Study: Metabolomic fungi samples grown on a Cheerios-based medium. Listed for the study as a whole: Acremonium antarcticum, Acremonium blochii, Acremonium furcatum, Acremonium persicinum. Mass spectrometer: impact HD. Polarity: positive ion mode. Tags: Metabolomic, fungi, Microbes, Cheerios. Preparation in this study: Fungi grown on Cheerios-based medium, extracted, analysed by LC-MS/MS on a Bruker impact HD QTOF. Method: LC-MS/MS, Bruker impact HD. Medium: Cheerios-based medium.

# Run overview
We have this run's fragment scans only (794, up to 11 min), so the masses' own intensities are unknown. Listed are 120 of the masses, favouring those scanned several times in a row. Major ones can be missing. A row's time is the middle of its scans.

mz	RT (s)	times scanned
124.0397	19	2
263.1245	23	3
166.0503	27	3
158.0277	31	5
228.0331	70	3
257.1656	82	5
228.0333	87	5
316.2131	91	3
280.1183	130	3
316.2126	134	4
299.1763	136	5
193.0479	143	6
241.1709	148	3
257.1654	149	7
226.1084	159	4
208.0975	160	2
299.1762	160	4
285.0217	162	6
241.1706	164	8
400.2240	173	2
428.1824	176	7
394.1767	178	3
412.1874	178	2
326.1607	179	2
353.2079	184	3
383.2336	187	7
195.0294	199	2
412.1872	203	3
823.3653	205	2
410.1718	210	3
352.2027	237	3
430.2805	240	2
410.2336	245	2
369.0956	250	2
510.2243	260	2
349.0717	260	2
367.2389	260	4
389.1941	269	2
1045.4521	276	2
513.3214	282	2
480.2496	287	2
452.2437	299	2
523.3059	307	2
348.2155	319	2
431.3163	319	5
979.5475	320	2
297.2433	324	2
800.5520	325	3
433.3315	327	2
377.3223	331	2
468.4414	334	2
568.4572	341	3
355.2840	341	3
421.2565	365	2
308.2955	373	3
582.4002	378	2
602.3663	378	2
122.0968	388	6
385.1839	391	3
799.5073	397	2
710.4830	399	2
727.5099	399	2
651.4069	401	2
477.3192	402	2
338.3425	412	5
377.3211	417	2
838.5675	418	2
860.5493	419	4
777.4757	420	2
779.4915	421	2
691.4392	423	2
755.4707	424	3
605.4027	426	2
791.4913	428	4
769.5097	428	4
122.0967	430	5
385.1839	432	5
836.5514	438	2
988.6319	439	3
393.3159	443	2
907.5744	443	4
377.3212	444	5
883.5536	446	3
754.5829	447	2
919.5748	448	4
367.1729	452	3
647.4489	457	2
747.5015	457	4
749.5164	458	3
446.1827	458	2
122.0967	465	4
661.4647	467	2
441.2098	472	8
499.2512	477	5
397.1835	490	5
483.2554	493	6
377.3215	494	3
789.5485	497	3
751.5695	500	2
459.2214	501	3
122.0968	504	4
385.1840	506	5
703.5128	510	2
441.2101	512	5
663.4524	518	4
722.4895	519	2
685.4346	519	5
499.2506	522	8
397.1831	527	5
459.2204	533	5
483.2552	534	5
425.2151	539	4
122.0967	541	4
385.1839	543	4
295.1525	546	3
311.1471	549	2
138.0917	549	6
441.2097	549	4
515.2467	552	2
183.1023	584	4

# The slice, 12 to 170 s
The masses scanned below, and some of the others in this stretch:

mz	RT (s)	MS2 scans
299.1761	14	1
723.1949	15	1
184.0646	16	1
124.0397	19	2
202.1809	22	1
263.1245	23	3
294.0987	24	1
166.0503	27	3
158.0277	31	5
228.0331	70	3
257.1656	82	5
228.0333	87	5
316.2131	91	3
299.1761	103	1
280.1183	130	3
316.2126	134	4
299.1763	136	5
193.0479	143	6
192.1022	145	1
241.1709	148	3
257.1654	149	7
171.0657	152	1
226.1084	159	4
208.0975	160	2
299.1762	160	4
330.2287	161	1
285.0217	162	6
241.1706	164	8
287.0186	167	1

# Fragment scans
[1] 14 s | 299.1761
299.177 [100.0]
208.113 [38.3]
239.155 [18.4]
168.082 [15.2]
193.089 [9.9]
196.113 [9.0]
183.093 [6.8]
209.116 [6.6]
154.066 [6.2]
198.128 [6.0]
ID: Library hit: Roquefortine A; C18H22N2O2; [M+H]+; CC(=O)OC1C(C)CN(C)C2Cc3c[nH]c4cccc(c34)C12. Belongs to Alkaloids and derivatives > Ergoline and derivatives.
Assigned peaks:
  154.066: C11H8N+
  168.082: C12H10N+
  183.093: C12H11N2+
  193.089: C14H11N+•
  196.113: C14H14N+
  198.128: C14H16N+
  208.113: C15H14N+ (C3H9NO2 lost)
  239.155: C16H19N2+ (*C1C(C)CN(C)C2Cc3c[nH]c4cccc(c34)C12)
  299.177: precursor

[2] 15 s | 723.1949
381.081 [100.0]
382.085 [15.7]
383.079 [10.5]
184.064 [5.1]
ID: Tentative formulas, best first: C24H39N2O23+, score 0.15.

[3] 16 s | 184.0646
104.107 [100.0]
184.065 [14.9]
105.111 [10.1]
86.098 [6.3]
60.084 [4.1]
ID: Ion formula probably C5H14NO4S+. The call may need more than this one scan. Confidence 0.82.
Assigned peaks:
  104.107: C5H14NO+ (SO3 lost)
  184.065: precursor
Structure candidates for C5H13NO4S [M+H]+, most likely first:
  choline sulfate, C[N+](C)(C)CCOS(=O)(=O)[O-]: 0.52
  none of these: 0.48

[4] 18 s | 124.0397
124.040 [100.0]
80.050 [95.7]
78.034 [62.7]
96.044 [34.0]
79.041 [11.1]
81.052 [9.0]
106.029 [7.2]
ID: Ion formula C6H6NO2+; adduct and structure open. Confidence 1.00. Class: Pyridines and derivatives.
Assigned peaks:
  78.034: C5H4N+ (CH2O2 lost)
  79.041: C5H5N+•
  80.050: C5H6N+ (CO2 lost)
  96.044: C5H6NO+ (CO lost)
  106.029: C6H4NO+ (H2O lost)
  124.040: precursor

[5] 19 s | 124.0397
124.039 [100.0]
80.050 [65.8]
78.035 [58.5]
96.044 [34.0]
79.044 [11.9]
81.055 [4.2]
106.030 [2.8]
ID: Ion formula probably C6H6NO2+. Possibly formed in the source. Confidence 0.76.
Assigned peaks:
  80.050: C5H6N+ (CO2 lost)
  96.044: C5H6NO+ (CO lost)
  106.030: C6H4NO+ (H2O lost)
  124.039: precursor

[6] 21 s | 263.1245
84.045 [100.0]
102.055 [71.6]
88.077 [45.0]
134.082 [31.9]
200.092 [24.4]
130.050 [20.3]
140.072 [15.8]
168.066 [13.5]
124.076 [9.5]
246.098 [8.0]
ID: Ion C10H19N2O6+, likely [M+H]+ of C10H18N2O6; structure open. Confidence 0.95. Class: Carboxylic acids and derivatives.
Assigned peaks:
  84.045: C4H6NO+
  88.077: C4H10NO+
  102.055: C4H8NO2+
  124.076: C7H10NO+
  130.050: C5H8NO3+
  134.082: C5H12NO3+
  140.072: C7H10NO2+
  168.066: C8H10NO3+
  200.092: C9H14NO4+ (CH5NO2 lost)
  246.098: C10H16NO6+ (NH3 lost)
Structure candidates for C10H18N2O6 [M+H]+, most likely first:
  COCCC(NC(=O)CCC(N)C(=O)O)C(=O)O (in silico): 0.21
  none of these: 0.79

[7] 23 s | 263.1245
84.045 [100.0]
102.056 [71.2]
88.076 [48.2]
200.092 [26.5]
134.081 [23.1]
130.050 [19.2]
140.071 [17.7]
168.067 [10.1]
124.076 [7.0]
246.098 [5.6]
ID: Ion C10H19N2O6+, likely [M+H]+ of C10H18N2O6; structure open. Confidence 0.95. Class: Carboxylic acids and derivatives.
Assigned peaks:
  84.045: C4H6NO+
  88.076: C4H10NO+
  102.056: C4H8NO2+
  124.076: C7H10NO+
  130.050: C5H8NO3+
  134.081: C5H12NO3+
  140.071: C7H10NO2+
  168.067: C8H10NO3+
  200.092: C9H14NO4+ (CH5NO2 lost)
  246.098: C10H16NO6+ (NH3 lost)
Structure candidates for C10H18N2O6 [M+H]+, most likely first:
  COCCC(NC(=O)CCC(N)C(=O)O)C(=O)O (in silico): 0.21
  none of these: 0.79

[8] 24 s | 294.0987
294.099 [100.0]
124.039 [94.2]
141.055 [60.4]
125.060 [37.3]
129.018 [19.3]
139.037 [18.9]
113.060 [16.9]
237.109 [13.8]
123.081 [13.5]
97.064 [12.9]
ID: Small ions: 113.060 C6H9O2+. Tentative formulas, best first: C14H16NO6+, score 0.25.

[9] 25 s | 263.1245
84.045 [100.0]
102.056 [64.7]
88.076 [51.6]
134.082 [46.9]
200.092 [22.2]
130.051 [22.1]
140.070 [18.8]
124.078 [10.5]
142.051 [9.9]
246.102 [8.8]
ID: Ion C10H19N2O6+, likely [M+H]+ of C10H18N2O6; structure open. Confidence 0.95. Class: Carboxylic acids and derivatives.
Assigned peaks:
  84.045: C4H6NO+
  88.076: C4H10NO+
  102.056: C4H8NO2+
  130.051: C5H8NO3+
  134.082: C5H12NO3+
  142.051: C6H8NO3+
  200.092: C9H14NO4+ (CH5NO2 lost)
Structure candidates for C10H18N2O6 [M+H]+, most likely first:
  COCCC(NC(=O)CCC(N)C(=O)O)C(=O)O (in silico): 0.21
  none of these: 0.79

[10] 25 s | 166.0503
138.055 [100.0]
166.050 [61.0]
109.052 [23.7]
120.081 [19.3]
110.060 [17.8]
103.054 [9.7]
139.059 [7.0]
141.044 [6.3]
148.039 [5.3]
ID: Ion formula C8H8NO3+; adduct and structure open. Confidence 0.99.
Assigned peaks:
  109.052: C6H7NO+•
  110.060: C6H8NO+ (C2O2 lost)
  138.055: C7H8NO2+ (CO lost)
  148.039: C8H6NO2+ (H2O lost)
  166.050: precursor
Structure candidates for C8H7NO3 [M+H]+, most likely first:
  2-(1-methyl-6-oxo-3-pyridinyl)-2-oxoacetaldehyde, Cn1cc(C(=O)C=O)ccc1=O: 0.21
  5-Pyridoxolactone, Cc1ncc2c(c1O)COC2=O: 0.04
  none of these: 0.75

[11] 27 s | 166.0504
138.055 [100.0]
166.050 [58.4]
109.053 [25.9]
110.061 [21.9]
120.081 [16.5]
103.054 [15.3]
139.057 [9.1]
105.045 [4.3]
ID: Ion formula C8H8NO3+; adduct and structure open. Confidence 0.99.
Assigned peaks:
  109.053: C6H7NO+•
  110.061: C6H8NO+ (C2O2 lost)
  138.055: C7H8NO2+ (CO lost)
  166.050: precursor
Structure candidates for C8H7NO3 [M+H]+, most likely first:
  2-(1-methyl-6-oxo-3-pyridinyl)-2-oxoacetaldehyde, Cn1cc(C(=O)C=O)ccc1=O: 0.21
  5-Pyridoxolactone, Cc1ncc2c(c1O)COC2=O: 0.04
  none of these: 0.75

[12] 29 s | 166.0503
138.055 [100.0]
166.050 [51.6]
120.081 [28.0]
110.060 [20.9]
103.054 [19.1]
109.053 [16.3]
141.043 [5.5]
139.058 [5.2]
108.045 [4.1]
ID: Ion formula C8H8NO3+; adduct and structure open. Confidence 0.99.
Assigned peaks:
  108.045: C6H6NO+ (C2H2O2 lost)
  109.053: C6H7NO+•
  110.060: C6H8NO+ (C2O2 lost)
  138.055: C7H8NO2+ (CO lost)
  166.050: precursor

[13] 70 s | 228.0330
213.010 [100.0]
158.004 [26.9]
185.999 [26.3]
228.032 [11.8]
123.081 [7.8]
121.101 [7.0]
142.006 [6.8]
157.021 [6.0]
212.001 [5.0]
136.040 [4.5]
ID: Best formula C9H9NO4S as [M+H]+; not identified further.
Assigned peaks:
  136.040: C7H6NO2+ (C2H4O2S lost)
  158.004: C6H6O3S+•
  185.999: C7H6O4S+•
  212.001: C8H6NO4S+ (CH4 lost)
  213.010: C8H7NO4S+•
  228.032: precursor

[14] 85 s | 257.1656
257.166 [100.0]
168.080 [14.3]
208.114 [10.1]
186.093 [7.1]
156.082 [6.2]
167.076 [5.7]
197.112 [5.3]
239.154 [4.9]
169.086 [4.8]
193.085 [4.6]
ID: Ion C16H21N2O+, likely [M+H]+ of C16H20N2O; structure open.

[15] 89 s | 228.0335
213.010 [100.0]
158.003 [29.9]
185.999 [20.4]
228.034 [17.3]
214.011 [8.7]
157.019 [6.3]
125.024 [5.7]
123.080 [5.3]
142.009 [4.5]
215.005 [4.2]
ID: Small ions: 125.024 C6H5O3+. Tentative formulas, best first: C9H10NO4S+, score 0.76. The first would be C9H9NO4S as [M+H]+.

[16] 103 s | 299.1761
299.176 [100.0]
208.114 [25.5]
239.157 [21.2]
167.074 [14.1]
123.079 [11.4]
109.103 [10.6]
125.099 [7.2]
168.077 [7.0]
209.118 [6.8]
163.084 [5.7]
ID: Ion formula C18H23N2O2+; adduct and structure open.

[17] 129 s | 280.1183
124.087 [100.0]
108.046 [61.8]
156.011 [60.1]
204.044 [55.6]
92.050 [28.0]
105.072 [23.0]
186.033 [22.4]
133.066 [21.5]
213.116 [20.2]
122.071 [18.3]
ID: Ion formula C14H18NO5+; adduct and structure open. A better scan would help confirm this.

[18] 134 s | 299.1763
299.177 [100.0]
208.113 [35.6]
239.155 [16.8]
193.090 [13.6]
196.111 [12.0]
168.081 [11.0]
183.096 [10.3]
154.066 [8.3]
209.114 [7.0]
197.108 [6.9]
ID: Ion formula C18H23N2O2+; adduct and structure open. Confidence 1.00. Class: Ergoline and derivatives.
Assigned peaks:
  154.066: C11H8N+
  168.081: C12H10N+
  193.090: C14H11N+•
  197.108: C13H13N2+
  208.113: C15H14N+ (C3H9NO2 lost)
  239.155: C16H19N2+ (C2H4O2 lost)
  299.177: precursor

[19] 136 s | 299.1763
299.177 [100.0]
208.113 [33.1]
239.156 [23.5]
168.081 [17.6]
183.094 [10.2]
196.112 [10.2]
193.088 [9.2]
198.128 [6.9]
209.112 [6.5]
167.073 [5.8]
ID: Ion formula C18H23N2O2+; adduct and structure open. Confidence 1.00. Class: Ergoline and derivatives.
Assigned peaks:
  167.073: C12H9N+•
  168.081: C12H10N+
  193.088: C14H11N+•
  198.128: C14H16N+
  208.113: C15H14N+ (C3H9NO2 lost)
  239.156: C16H19N2+ (C2H4O2 lost)
  299.177: precursor

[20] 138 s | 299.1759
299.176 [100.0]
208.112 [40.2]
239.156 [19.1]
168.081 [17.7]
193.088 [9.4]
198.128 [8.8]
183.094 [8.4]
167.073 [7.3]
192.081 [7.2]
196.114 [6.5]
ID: Ion formula C18H23N2O2+; adduct and structure open. Confidence 1.00. Class: Ergoline and derivatives.
Assigned peaks:
  167.073: C12H9N+•
  168.081: C12H10N+
  193.088: C14H11N+•
  198.128: C14H16N+
  208.112: C15H14N+ (C3H9NO2 lost)
  239.156: C16H19N2+ (C2H4O2 lost)
  299.176: precursor

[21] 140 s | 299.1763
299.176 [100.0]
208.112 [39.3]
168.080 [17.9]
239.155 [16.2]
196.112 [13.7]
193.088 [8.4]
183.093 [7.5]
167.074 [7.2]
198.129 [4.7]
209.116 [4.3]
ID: Ion formula C18H23N2O2+; adduct and structure open. Confidence 1.00. Class: Ergoline and derivatives.
Assigned peaks:
  167.074: C12H9N+•
  183.093: C12H11N2+
  196.112: C14H14N+
  198.129: C14H16N+
  208.112: C15H14N+ (C3H9NO2 lost)
  239.155: C16H19N2+ (C2H4O2 lost)
  299.176: precursor

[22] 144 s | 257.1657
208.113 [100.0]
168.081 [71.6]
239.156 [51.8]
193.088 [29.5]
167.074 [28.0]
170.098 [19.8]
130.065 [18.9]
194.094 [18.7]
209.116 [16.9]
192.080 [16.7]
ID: Ion C16H21N2O+, likely [M+H]+ of C16H20N2O; structure open. Confidence 0.97.
Assigned peaks:
  130.065: C9H8N+
  167.074: C12H9N+•
  168.081: C12H10N+ (C4H11NO lost)
  170.098: C12H12N+ (C4H9NO lost)
  208.113: C15H14N+
  239.156: C16H19N2+ (H2O lost)
Structure candidates for C16H20N2O [M+H]+, most likely first:
  Chanoclavine-I, CNC1Cc2c[nH]c3cccc(c23)C1C=C(C)CO: 0.19
  none of these: 0.81

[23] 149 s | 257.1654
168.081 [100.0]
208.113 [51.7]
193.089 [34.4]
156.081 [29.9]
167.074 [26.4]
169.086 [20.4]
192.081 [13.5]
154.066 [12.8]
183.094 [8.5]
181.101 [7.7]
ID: Ion C16H21N2O+, likely [M+H]+ of C16H20N2O; structure open. Confidence 0.99.
Assigned peaks:
  154.066: C11H8N+
  156.081: C11H10N+
  167.074: C12H9N+•
  168.081: C12H10N+ (C4H11NO lost)
  193.089: C14H11N+•
  208.113: C15H14N+
Structure candidates for C16H20N2O [M+H]+, most likely first:
  Chanoclavine-I, CNC1Cc2c[nH]c3cccc(c23)C1C=C(C)CO: 0.20
  none of these: 0.80

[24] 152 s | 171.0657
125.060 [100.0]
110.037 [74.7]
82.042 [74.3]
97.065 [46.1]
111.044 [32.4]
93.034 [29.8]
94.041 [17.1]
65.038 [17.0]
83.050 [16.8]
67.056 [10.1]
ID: Ion C8H11O4+, likely [M+H]+ of C8H10O4; structure open. Confidence 0.99.
Assigned peaks:
  83.050: C5H7O+ (C3H4O3 lost)
  93.034: C6H5O+ (C2H6O3 lost)
  94.041: C6H6O+•
  97.065: C6H9O+ (C2H2O3 lost)
  110.037: C6H6O2+•
  111.044: C6H7O2+ (C2H4O2 lost)
  125.060: C7H9O2+ (CH2O2 lost)
Structure candidates for C8H10O4 [M+H]+, most likely first:
  Penicillic acid, C=C(C)C(=O)C(=CC(=O)O)OC: 0.47
  5-hydroxy-4-methoxy-5-prop-1-en-2-ylfuran-2-one, C=C(C)C1(O)OC(=O)C=C1OC: 0.08
  Aspersclerotiorone G, C=C(OC)C1(O)OC(=O)C=C1C: 0.06
  3-methoxy-6,6-dimethylpyran-2,5-dione, COC1=CC(=O)C(C)(C)OC1=O: 0.05
  none of these: 0.34

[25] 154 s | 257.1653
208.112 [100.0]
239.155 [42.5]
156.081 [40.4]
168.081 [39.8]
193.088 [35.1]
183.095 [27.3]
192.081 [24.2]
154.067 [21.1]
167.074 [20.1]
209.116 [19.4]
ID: Ion C16H21N2O+, likely [M+H]+ of C16H20N2O; structure open. Confidence 0.98.
Assigned peaks:
  156.081: C11H10N+
  167.074: C12H9N+•
  168.081: C12H10N+ (C4H11NO lost)
  208.112: C15H14N+
  239.155: C16H19N2+ (H2O lost)
Structure candidates for C16H20N2O [M+H]+, most likely first:
  Chanoclavine-I, CNC1Cc2c[nH]c3cccc(c23)C1C=C(C)CO: 0.19
  none of these: 0.81

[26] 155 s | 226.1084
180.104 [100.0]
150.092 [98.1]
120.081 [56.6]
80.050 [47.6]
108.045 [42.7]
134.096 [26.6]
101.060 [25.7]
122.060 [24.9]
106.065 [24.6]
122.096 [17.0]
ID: Ion C11H16NO4+, likely [M+H]+ of C11H15NO4; structure open. Confidence 0.99.
Assigned peaks:
  80.050: C5H6N+
  101.060: C5H9O2+
  106.065: C7H8N+
  108.045: C6H6NO+
  120.081: C8H10N+
  122.060: C7H8NO+
  122.096: C8H12N+
  134.096: C9H12N+ (C2H4O4 lost)
  150.092: C9H12NO+ (C2H4O3 lost)
  180.104: C10H14NO2+ (CH2O2 lost)

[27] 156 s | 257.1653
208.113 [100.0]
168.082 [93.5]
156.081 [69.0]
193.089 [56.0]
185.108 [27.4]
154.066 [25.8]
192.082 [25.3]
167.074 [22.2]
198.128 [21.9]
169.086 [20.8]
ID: Ion C16H21N2O+, likely [M+H]+ of C16H20N2O; structure open. Confidence 0.99.
Assigned peaks:
  154.066: C11H8N+
  156.081: C11H10N+
  167.074: C12H9N+•
  168.082: C12H10N+ (C4H11NO lost)
  185.108: C12H13N2+ (C4H8O lost)
  193.089: C14H11N+•
  198.128: C14H16N+ (C2H5NO lost)
  208.113: C15H14N+
Structure candidates for C16H20N2O [M+H]+, most likely first:
  Chanoclavine-I, CNC1Cc2c[nH]c3cccc(c23)C1C=C(C)CO: 0.20
  none of these: 0.80

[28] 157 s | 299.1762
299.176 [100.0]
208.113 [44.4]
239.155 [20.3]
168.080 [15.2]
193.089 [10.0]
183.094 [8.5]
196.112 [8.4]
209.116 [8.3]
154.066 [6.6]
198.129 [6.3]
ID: Level 2: Roquefortine A | C18H22N2O2 | [M+H]+ | CC(=O)OC1C(C)CN(C)C2Cc3c[nH]c4cccc(c34)C12. Belongs to Alkaloids and derivatives > Ergoline and derivatives.
Assigned peaks:
  154.066: C11H8N+
  193.089: C14H11N+•
  196.112: C14H14N+
  198.129: C14H16N+
  208.113: C15H14N+ (C3H9NO2 lost)
  239.155: C16H19N2+ (*C1C(C)CN(C)C2Cc3c[nH]c4cccc(c34)C12)
  299.176: precursor

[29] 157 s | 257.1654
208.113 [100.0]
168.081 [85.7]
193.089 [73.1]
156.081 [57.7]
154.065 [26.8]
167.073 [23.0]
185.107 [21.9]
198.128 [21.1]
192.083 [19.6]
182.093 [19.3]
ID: Ion C16H21N2O+, likely [M+H]+ of C16H20N2O; structure open. Confidence 0.98.
Assigned peaks:
  154.065: C11H8N+
  156.081: C11H10N+
  167.073: C12H9N+•
  168.081: C12H10N+ (C4H11NO lost)
  185.107: C12H13N2+ (C4H8O lost)
  193.089: C14H11N+•
  198.128: C14H16N+ (C2H5NO lost)
  208.113: C15H14N+
Structure candidates for C16H20N2O [M+H]+, most likely first:
  Chanoclavine-I, CNC1Cc2c[nH]c3cccc(c23)C1C=C(C)CO: 0.19
  none of these: 0.81

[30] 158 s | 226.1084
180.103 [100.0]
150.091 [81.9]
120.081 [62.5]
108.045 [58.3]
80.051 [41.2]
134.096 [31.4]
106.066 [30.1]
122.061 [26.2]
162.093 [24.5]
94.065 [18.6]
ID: Ion C11H16NO4+, likely [M+H]+ of C11H15NO4; structure open. Confidence 0.99.
Assigned peaks:
  80.051: C5H6N+
  94.065: C6H8N+
  106.066: C7H8N+
  108.045: C6H6NO+
  120.081: C8H10N+
  122.061: C7H8NO+
  134.096: C9H12N+ (C2H4O4 lost)
  150.091: C9H12NO+ (C2H4O3 lost)
  162.093: C10H12NO+ (CH2O2 + H2O lost)
  180.103: C10H14NO2+ (CH2O2 lost)

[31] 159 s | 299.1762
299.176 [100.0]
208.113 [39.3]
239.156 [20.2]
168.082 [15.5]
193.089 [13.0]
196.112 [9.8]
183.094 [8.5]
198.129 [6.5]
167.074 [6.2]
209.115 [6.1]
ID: Level 2: Roquefortine A | C18H22N2O2 | [M+H]+ | C12c3cccc4[nH]cc(c34)CC1N(C)CC(C)C2OC(C)=O. Belongs to Alkaloids and derivatives / Ergoline and derivatives.
Assigned peaks:
  167.074: C12H9N+•
  168.082: C12H10N+
  193.089: C14H11N+•
  196.112: C14H14N+
  198.129: C14H16N+
  208.113: C15H14N+ (C3H9NO2 lost)
  239.156: C16H19N2+ (*C1C(C)CN(C)C2Cc3c[nH]c4cccc(c34)C12)
  299.176: precursor

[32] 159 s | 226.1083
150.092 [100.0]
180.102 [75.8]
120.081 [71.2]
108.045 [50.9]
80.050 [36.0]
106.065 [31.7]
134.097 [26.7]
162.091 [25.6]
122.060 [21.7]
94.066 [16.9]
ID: Ion C11H16NO4+, likely [M+H]+ of C11H15NO4; structure open. Confidence 0.99.
Assigned peaks:
  80.050: C5H6N+
  94.066: C6H8N+
  106.065: C7H8N+
  108.045: C6H6NO+
  120.081: C8H10N+
  122.060: C7H8NO+
  134.097: C9H12N+ (C2H4O4 lost)
  150.092: C9H12NO+ (C2H4O3 lost)
  162.091: C10H12NO+ (CH2O2 + H2O lost)
  180.102: C10H14NO2+ (CH2O2 lost)

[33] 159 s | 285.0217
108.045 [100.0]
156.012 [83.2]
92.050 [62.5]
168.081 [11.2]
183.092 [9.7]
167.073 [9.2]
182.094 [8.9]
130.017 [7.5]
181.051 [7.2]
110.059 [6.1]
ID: Level 3: C10H9ClN4O2S | [M+H]+ | Sulfachloropyridazine or isomer | c1cc(N)ccc1S(=O)(=O)Nc1ccc(Cl)nn1. Belongs to Benzenoids > Benzene and substituted derivatives.
Assigned peaks:
  92.050: C6H6N+
  108.045: C6H6NO+
  130.017: C4H5ClN3+
  156.012: C6H6NO2S+

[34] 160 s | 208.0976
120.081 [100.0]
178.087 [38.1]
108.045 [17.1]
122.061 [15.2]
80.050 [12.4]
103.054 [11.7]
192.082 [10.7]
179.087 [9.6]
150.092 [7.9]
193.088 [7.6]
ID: Elutes with scan 26, and together they fit one molecule, C11H15NO4, as [M+H]+ there and [M+H-H2O]+ here. The ion is then C11H14NO3+.
Assigned peaks:
  80.050: C5H6N+
  103.054: C8H7+
  108.045: C6H6NO+
  120.081: C8H10N+ (C3H4O3 lost)
  122.061: C7H8NO+ (C4H6O2 lost)
  150.092: C9H12NO+ (C2H2O2 lost)
  178.087: C10H12NO2+ (CH2O lost)

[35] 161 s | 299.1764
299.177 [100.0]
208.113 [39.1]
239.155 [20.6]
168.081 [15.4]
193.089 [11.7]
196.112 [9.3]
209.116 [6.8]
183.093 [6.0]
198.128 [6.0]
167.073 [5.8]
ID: Roquefortine A, C18H22N2O2, [M+H]+, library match (level 2). SMILES CC(=O)OC1C(C)CN(C)C2Cc3c[nH]c4cccc(c34)C12. Belongs to Alkaloids and derivatives / Ergoline and derivatives.
Assigned peaks:
  167.073: C12H9N+•
  168.081: C12H10N+
  183.093: C12H11N2+
  193.089: C14H11N+•
  196.112: C14H14N+
  198.128: C14H16N+
  208.113: C15H14N+ (C3H9NO2 lost)
  239.155: C16H19N2+ (*C1C(C)CN(C)C2Cc3c[nH]c4cccc(c34)C12)
  299.177: precursor

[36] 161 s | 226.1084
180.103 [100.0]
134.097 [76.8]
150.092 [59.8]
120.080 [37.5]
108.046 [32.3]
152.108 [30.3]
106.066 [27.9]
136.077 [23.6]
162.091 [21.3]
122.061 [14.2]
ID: Ion C11H16NO4+, likely [M+H]+ of C11H15NO4; structure open. Confidence 0.95.
Assigned peaks:
  106.066: C7H8N+
  120.080: C8H10N+
  122.061: C7H8NO+
  134.097: C9H12N+ (C2H4O4 lost)
  136.077: C8H10NO+ (C3H6O3 lost)
  150.092: C9H12NO+ (C2H4O3 lost)
  152.108: C9H14NO+ (C2H2O3 lost)
  162.091: C10H12NO+ (CH2O2 + H2O lost)
  180.103: C10H14NO2+ (CH2O2 lost)

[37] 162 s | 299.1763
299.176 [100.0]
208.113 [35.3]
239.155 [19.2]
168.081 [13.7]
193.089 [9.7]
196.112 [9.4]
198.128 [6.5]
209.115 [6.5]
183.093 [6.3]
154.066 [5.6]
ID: Putatively Roquefortine A (C18H22N2O2, [M+H]+): CC(=O)OC1C(C)CN(C)C2Cc3c[nH]c4cccc(c34)C12. (Ergoline and derivatives).
Assigned peaks:
  154.066: C11H8N+
  168.081: C12H10N+
  183.093: C12H11N2+
  193.089: C14H11N+•
  196.112: C14H14N+
  198.128: C14H16N+
  208.113: C15H14N+ (C3H9NO2 lost)
  239.155: C16H19N2+ (*C1C(C)CN(C)C2Cc3c[nH]c4cccc(c34)C12)
  299.176: precursor

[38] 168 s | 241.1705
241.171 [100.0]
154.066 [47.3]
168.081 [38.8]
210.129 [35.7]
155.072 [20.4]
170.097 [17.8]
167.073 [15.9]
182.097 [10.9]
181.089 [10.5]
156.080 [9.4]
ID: Tentatively Festuclavine, CC1CC2c3cccc4[nH]cc(c34)CC2N(C)C1 (C16H20N2, [M+H]+). Confidence 0.55.
Assigned peaks:
  154.066: C11H8N+ (C5H13N lost)
  167.073: C12H9N+•
  168.081: C12H10N+ (C4H11N lost)
  170.097: C12H12N+ (C4H9N lost)
  181.089: C13H11N+•
  182.097: C13H12N+ (C3H9N lost)
  210.129: C15H16N+ (CH5N lost)
  241.171: precursor
Structure candidates for C16H20N2 [M+H]+, most likely first:
  Festuclavine, CC1CC2c3cccc4[nH]cc(c34)CC2N(C)C1: 0.55
  CNC1C(C)CC2Cc3c[nH]c4cccc(c34)C21 (in silico): 0.03
  none of these: 0.42

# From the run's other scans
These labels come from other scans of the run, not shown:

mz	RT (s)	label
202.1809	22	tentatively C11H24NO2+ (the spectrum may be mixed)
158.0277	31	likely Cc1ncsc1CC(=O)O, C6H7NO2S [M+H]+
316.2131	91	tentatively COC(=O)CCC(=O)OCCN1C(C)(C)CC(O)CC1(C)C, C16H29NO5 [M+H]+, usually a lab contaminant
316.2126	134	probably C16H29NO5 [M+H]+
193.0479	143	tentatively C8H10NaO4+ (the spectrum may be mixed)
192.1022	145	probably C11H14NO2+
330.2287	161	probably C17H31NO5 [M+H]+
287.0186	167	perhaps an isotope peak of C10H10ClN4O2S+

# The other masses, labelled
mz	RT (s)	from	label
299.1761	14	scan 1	putatively Roquefortine A, C18H22N2O2 [M+H]+
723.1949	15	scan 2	unknown
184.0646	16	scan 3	tentatively C5H14NO4S+
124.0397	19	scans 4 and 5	C6H6NO2+
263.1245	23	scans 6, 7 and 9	probably C10H18N2O6 [M+H]+
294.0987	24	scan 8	unknown
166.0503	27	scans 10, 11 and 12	C8H8NO3+
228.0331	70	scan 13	probably C9H9NO4S [M+H]+
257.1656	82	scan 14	probably C16H20N2O [M+H]+
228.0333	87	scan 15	unknown
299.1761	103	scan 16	probably C18H23N2O2+
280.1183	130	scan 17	probably C14H18NO5+
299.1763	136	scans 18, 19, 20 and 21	C18H23N2O2+
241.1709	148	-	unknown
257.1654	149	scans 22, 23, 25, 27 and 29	probably C16H20N2O [M+H]+
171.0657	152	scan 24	probably C8H10O4 [M+H]+
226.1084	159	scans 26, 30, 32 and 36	probably C11H15NO4 [M+H]+
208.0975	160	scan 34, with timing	probably [M+H-H2O]+ of the molecule that gives 226.1084 (C11H15NO4)
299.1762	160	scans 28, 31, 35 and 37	putatively Roquefortine A, C18H22N2O2 [M+H]+
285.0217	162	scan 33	tentatively Sulfachloropyridazine or an isomer, C10H9ClN4O2S [M+H]+, often an added standard
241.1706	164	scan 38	tentatively Festuclavine, C16H20N2 [M+H]+

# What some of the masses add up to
- At 159 s, 2 masses probably come from one molecule, C11H15NO4: 226.1084 [M+H]+ and 208.0975 [M+H-H2O]+.